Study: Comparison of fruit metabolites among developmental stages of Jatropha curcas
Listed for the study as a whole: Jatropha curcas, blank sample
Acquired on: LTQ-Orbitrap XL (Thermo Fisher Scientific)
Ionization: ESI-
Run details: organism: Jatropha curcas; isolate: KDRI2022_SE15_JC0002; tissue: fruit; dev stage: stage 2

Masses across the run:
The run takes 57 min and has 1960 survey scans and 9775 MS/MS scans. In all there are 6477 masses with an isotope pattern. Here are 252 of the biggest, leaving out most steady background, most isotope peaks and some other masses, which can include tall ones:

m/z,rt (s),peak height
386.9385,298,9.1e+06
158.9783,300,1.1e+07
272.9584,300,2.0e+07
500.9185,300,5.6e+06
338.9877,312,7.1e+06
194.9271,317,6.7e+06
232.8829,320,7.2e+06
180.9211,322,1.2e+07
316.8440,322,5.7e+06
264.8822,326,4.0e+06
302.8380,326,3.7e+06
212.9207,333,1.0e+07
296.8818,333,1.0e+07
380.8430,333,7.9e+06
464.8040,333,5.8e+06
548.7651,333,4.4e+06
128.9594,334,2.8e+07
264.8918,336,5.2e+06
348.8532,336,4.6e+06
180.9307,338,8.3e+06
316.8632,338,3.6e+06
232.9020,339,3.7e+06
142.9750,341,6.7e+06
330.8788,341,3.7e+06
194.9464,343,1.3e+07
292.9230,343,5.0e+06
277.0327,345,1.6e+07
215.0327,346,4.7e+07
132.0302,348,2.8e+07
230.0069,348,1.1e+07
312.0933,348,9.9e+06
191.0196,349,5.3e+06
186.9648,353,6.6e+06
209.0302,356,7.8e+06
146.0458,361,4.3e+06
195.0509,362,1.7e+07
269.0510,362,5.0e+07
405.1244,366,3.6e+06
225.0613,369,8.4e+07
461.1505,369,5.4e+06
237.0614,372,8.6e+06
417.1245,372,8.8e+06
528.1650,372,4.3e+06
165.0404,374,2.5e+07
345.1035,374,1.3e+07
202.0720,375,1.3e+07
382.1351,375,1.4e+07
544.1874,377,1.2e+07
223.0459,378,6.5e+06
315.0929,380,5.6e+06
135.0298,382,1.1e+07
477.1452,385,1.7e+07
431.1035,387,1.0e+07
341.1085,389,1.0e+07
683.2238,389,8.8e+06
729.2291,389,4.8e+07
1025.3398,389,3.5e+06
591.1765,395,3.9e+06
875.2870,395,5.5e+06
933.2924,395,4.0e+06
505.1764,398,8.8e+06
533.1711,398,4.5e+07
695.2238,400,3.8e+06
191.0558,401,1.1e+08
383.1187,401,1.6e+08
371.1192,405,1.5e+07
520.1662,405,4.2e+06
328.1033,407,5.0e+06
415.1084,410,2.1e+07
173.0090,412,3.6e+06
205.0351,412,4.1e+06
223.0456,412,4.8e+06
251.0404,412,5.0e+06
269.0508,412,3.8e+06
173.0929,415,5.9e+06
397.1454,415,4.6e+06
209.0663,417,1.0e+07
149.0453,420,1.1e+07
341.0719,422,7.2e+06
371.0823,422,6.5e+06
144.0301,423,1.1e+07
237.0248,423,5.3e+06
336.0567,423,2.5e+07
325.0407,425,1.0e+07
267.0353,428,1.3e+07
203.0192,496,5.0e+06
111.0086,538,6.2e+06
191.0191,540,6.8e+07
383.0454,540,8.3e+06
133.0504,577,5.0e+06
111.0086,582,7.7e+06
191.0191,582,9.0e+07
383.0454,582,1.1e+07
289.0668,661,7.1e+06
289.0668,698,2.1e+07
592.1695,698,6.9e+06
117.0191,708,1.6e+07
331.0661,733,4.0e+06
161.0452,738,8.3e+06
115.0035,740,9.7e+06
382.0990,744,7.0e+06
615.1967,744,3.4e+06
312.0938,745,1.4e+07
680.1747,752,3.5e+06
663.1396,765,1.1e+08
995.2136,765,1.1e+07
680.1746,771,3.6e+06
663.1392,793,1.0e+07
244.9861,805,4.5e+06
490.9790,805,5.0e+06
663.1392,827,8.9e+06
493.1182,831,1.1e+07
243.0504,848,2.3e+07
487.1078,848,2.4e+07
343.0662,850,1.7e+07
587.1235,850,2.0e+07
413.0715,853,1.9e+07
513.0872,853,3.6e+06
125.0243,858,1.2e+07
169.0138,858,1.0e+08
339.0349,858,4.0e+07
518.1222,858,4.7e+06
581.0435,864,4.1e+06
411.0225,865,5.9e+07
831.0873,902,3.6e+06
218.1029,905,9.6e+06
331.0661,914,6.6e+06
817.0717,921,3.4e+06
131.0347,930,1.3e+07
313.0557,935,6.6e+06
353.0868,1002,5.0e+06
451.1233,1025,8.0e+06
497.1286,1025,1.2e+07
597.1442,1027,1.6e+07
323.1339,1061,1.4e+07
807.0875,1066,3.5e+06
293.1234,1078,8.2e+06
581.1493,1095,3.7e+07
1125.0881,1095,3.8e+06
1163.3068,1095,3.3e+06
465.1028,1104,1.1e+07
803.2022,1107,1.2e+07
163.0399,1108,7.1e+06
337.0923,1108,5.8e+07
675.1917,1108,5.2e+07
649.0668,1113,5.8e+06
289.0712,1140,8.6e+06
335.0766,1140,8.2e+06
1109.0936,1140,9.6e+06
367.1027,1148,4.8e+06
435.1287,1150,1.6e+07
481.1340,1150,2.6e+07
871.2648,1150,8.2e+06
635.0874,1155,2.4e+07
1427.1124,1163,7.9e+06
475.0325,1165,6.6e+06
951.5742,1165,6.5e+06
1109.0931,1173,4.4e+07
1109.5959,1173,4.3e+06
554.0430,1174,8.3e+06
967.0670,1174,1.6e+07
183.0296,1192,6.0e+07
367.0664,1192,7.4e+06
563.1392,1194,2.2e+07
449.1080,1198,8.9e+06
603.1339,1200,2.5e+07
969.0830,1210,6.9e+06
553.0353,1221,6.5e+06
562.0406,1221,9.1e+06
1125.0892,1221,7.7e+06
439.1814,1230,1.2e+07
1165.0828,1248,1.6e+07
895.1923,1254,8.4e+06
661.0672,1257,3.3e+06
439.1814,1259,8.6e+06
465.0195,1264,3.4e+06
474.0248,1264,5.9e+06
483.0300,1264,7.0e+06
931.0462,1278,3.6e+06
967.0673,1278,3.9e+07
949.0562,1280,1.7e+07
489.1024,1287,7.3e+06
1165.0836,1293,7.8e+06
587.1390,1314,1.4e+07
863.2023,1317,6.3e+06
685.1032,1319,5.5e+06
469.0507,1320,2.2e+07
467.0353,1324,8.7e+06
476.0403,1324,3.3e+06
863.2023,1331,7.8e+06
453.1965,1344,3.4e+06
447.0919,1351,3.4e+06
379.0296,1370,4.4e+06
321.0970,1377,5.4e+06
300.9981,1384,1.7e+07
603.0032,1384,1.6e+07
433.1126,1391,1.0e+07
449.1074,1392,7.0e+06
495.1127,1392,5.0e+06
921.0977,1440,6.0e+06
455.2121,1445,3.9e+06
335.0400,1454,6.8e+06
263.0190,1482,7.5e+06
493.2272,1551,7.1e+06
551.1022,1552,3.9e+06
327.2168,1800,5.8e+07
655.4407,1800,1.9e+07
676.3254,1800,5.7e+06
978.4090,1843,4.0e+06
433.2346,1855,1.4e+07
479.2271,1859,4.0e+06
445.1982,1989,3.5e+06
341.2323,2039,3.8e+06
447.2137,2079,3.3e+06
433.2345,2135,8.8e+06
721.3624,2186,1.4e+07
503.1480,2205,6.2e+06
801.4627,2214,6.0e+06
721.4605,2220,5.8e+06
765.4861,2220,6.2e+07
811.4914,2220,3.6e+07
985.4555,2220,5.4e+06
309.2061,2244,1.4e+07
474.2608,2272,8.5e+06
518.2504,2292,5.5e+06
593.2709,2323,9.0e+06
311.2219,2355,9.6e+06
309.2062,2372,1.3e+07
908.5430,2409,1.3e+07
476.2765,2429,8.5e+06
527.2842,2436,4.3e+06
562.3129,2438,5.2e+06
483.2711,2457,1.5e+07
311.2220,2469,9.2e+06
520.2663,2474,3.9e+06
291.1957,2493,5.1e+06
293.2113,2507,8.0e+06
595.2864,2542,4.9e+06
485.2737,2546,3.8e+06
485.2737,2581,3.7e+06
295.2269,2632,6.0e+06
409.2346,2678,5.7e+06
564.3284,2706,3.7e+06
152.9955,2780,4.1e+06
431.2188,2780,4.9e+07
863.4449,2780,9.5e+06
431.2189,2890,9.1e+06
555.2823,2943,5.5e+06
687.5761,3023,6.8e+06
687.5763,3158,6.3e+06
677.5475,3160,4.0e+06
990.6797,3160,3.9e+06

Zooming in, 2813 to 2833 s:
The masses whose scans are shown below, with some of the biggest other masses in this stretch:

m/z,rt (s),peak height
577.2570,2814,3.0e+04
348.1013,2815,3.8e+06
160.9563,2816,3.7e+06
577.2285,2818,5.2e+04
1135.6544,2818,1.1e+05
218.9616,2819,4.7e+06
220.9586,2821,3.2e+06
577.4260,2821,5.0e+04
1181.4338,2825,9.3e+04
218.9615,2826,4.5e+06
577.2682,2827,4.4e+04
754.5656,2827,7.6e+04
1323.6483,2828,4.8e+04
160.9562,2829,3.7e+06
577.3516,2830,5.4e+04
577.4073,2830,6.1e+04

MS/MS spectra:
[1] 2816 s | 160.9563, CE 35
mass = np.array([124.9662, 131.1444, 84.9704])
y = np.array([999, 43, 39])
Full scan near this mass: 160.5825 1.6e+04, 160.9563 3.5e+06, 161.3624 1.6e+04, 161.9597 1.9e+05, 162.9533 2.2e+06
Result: The ion is C6H3Cl2O-. Possibly formed in the source. Some main peaks are unassigned, so the spectrum may be mixed.

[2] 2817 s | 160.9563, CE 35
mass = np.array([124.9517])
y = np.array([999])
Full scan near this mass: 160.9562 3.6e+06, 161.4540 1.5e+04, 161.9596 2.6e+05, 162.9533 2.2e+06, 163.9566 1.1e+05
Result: Ion formula probably C6H3Cl2O-. This scan alone may not settle the call. Some main peaks are unassigned, so the spectrum may be mixed.

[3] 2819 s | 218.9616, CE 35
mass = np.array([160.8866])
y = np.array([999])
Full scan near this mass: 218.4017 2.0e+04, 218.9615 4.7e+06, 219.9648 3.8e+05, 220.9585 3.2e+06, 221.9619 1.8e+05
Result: The ion is C8H5Cl2O3-. This scan alone may not settle the call. Some main peaks are unassigned, so the spectrum may be mixed.

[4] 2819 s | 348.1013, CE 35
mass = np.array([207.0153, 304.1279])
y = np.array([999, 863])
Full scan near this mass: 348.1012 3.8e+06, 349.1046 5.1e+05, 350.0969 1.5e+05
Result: [M-H]- of C16H19N3O4S; a weak lead is Ampicillin, CC1(C)SC2C(NC(=O)C(N)c3ccccc3)C(=O)N2C1C(=O)O or something close to it. This scan alone may not settle the call. Confidence 0.56.
Annotated peaks:
304.1279 = C15H18N3O4- (loss of CS)

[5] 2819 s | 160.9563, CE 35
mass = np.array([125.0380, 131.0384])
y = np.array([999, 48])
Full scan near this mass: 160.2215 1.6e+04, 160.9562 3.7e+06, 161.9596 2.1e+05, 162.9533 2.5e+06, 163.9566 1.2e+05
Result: Ion formula probably C6H3Cl2O-. This scan alone may not settle the call. Some main peaks are unassigned, so the spectrum may be mixed.

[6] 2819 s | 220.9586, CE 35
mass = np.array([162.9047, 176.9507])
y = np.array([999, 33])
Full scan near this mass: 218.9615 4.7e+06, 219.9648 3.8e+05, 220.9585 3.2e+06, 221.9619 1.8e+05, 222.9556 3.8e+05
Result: Ion formula probably C8H5Cl2O3-. What was isolated is the M+2 isotope of that ion.

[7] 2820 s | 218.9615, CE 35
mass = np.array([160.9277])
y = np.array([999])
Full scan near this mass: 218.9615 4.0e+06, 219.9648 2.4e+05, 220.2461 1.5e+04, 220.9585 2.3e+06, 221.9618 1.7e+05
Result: The ion is C8H5Cl2O3-. This scan alone may not settle the call. Some main peaks are unassigned, so the spectrum may be mixed.

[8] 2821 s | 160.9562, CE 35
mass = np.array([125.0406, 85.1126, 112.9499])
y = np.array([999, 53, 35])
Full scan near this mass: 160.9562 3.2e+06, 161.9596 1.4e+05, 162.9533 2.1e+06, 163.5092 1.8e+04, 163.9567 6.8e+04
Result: Ion formula probably C6H3Cl2O-. This scan alone may not settle the call. Some main peaks are unassigned, so the spectrum may be mixed.

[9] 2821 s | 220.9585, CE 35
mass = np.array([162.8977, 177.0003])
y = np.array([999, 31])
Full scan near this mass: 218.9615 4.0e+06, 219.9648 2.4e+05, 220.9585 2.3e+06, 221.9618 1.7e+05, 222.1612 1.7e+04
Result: Ion formula probably C8H5Cl2O3-. What was isolated is the M+2 isotope of that ion.

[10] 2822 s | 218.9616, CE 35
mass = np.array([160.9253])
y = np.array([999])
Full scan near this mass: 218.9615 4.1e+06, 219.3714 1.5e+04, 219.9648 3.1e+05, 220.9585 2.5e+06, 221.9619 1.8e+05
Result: Ion formula probably C8H5Cl2O3-. This scan alone may not settle the call. Some main peaks are unassigned, so the spectrum may be mixed.

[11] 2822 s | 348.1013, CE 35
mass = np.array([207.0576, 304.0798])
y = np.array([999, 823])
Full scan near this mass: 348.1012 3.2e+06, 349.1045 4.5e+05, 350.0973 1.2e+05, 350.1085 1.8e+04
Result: [M-H]- of C16H19N3O4S; a weak lead is Ampicillin, CC1(C)SC2C(NC(=O)C(N)c3ccccc3)C(=O)N2C1C(=O)O or something close to it. Confidence 0.64.
Annotated peaks:
207.0576 = C13H7N2O-
Ranked candidates for C16H19N3O4S [M-H]-:
Ampicillin, CC1(C)SC2C(NC(=O)C(N)c3ccccc3)C(=O)N2C1C(=O)O: 34%
Penicillin T, CC1(C)SC2C(NC(=O)Cc3ccc(N)cc3)C(=O)N2C1C(=O)O: 4%
something else: 62%

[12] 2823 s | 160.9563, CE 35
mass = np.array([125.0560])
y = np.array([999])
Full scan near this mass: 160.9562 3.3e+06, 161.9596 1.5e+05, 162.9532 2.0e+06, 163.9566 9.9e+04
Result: Ion formula probably C6H3Cl2O-. This scan alone may not settle the call. Some main peaks are unassigned, so the spectrum may be mixed.

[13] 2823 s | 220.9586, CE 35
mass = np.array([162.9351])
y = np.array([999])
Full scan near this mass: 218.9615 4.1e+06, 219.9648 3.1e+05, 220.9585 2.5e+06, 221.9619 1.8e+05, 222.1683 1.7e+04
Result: [M-H]- of C8H6Cl2O3; best candidate, uncertain: 2,4-Dichlorophenoxyacetic acid, O=C(O)COc1ccc(Cl)cc1Cl. Confidence 0.61. Class: Benzene and substituted derivatives. What was isolated is the M+2 isotope of that ion.

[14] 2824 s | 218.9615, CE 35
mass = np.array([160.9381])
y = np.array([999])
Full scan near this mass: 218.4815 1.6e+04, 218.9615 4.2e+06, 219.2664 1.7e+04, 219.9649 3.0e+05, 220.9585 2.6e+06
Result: The ion is C8H5Cl2O3-. This scan alone may not settle the call. Some main peaks are unassigned, so the spectrum may be mixed.

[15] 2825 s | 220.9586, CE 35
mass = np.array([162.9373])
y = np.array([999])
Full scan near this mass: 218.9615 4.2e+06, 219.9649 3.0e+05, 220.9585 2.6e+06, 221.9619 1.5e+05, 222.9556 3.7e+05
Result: [M-H]- of C8H6Cl2O3; best candidate, uncertain: 2,4-Dichlorophenoxyacetic acid, O=C(O)COc1ccc(Cl)cc1Cl. What was isolated is the M+2 isotope of that ion. Confidence 0.61.

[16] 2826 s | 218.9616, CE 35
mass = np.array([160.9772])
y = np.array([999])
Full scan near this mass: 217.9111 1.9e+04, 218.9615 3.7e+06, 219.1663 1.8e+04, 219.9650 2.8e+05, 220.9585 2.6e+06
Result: Ion formula probably C8H5Cl2O3-. Some main peaks are unassigned, so the spectrum may be mixed.

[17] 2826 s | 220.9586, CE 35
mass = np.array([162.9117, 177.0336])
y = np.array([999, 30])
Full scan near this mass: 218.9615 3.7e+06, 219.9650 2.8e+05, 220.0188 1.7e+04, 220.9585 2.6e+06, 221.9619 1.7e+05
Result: The ion is C8H5Cl2O3-. What was isolated is the M+2 isotope of that ion.

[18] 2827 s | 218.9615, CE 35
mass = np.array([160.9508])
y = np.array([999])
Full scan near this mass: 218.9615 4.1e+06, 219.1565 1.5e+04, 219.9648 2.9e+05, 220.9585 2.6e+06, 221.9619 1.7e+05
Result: The ion is C8H5Cl2O3-. This scan alone may not settle the call. Some main peaks are unassigned, so the spectrum may be mixed.

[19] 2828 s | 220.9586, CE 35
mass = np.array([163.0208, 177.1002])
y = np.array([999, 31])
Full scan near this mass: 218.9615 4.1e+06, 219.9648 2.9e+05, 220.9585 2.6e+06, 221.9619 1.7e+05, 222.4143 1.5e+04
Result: Ion formula probably C8H5Cl2O3-. What was isolated is the M+2 isotope of that ion.

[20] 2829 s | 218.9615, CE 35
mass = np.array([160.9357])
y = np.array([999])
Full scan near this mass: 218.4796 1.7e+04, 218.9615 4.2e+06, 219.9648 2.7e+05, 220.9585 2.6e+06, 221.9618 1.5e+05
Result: The ion is C8H5Cl2O3-. This scan alone may not settle the call. Some main peaks are unassigned, so the spectrum may be mixed.

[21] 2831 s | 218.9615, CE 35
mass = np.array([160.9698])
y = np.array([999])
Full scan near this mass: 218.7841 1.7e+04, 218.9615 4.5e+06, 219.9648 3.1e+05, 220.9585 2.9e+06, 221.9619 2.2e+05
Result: The ion is C8H5Cl2O3-. This scan alone may not settle the call. Some main peaks are unassigned, so the spectrum may be mixed.

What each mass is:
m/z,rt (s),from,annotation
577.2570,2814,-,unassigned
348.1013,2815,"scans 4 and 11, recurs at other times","tentatively Ampicillin or an isomer, C16H19N3O4S [M-H]- (perhaps background, or a peak's tail)"
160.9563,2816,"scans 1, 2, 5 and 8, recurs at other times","probably C6H3Cl2O- (the spectrum may be mixed) (perhaps background, or a peak's tail)"
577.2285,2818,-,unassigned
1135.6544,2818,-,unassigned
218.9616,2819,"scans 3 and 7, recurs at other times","probably C8H5Cl2O3- (the spectrum may be mixed) (perhaps background, or a peak's tail)"
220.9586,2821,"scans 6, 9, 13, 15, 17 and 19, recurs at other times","perhaps an isotope peak of C8H5Cl2O3- (perhaps background, or a peak's tail)"
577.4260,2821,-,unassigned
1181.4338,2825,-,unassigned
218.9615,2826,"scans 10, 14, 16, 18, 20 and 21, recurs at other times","tentatively C8H5Cl2O3- (the spectrum may be mixed) (perhaps background, or a peak's tail)"
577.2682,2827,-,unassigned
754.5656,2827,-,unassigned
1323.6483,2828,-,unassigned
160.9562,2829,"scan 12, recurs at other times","tentatively C6H3Cl2O- (the spectrum may be mixed) (perhaps background, or a peak's tail)"
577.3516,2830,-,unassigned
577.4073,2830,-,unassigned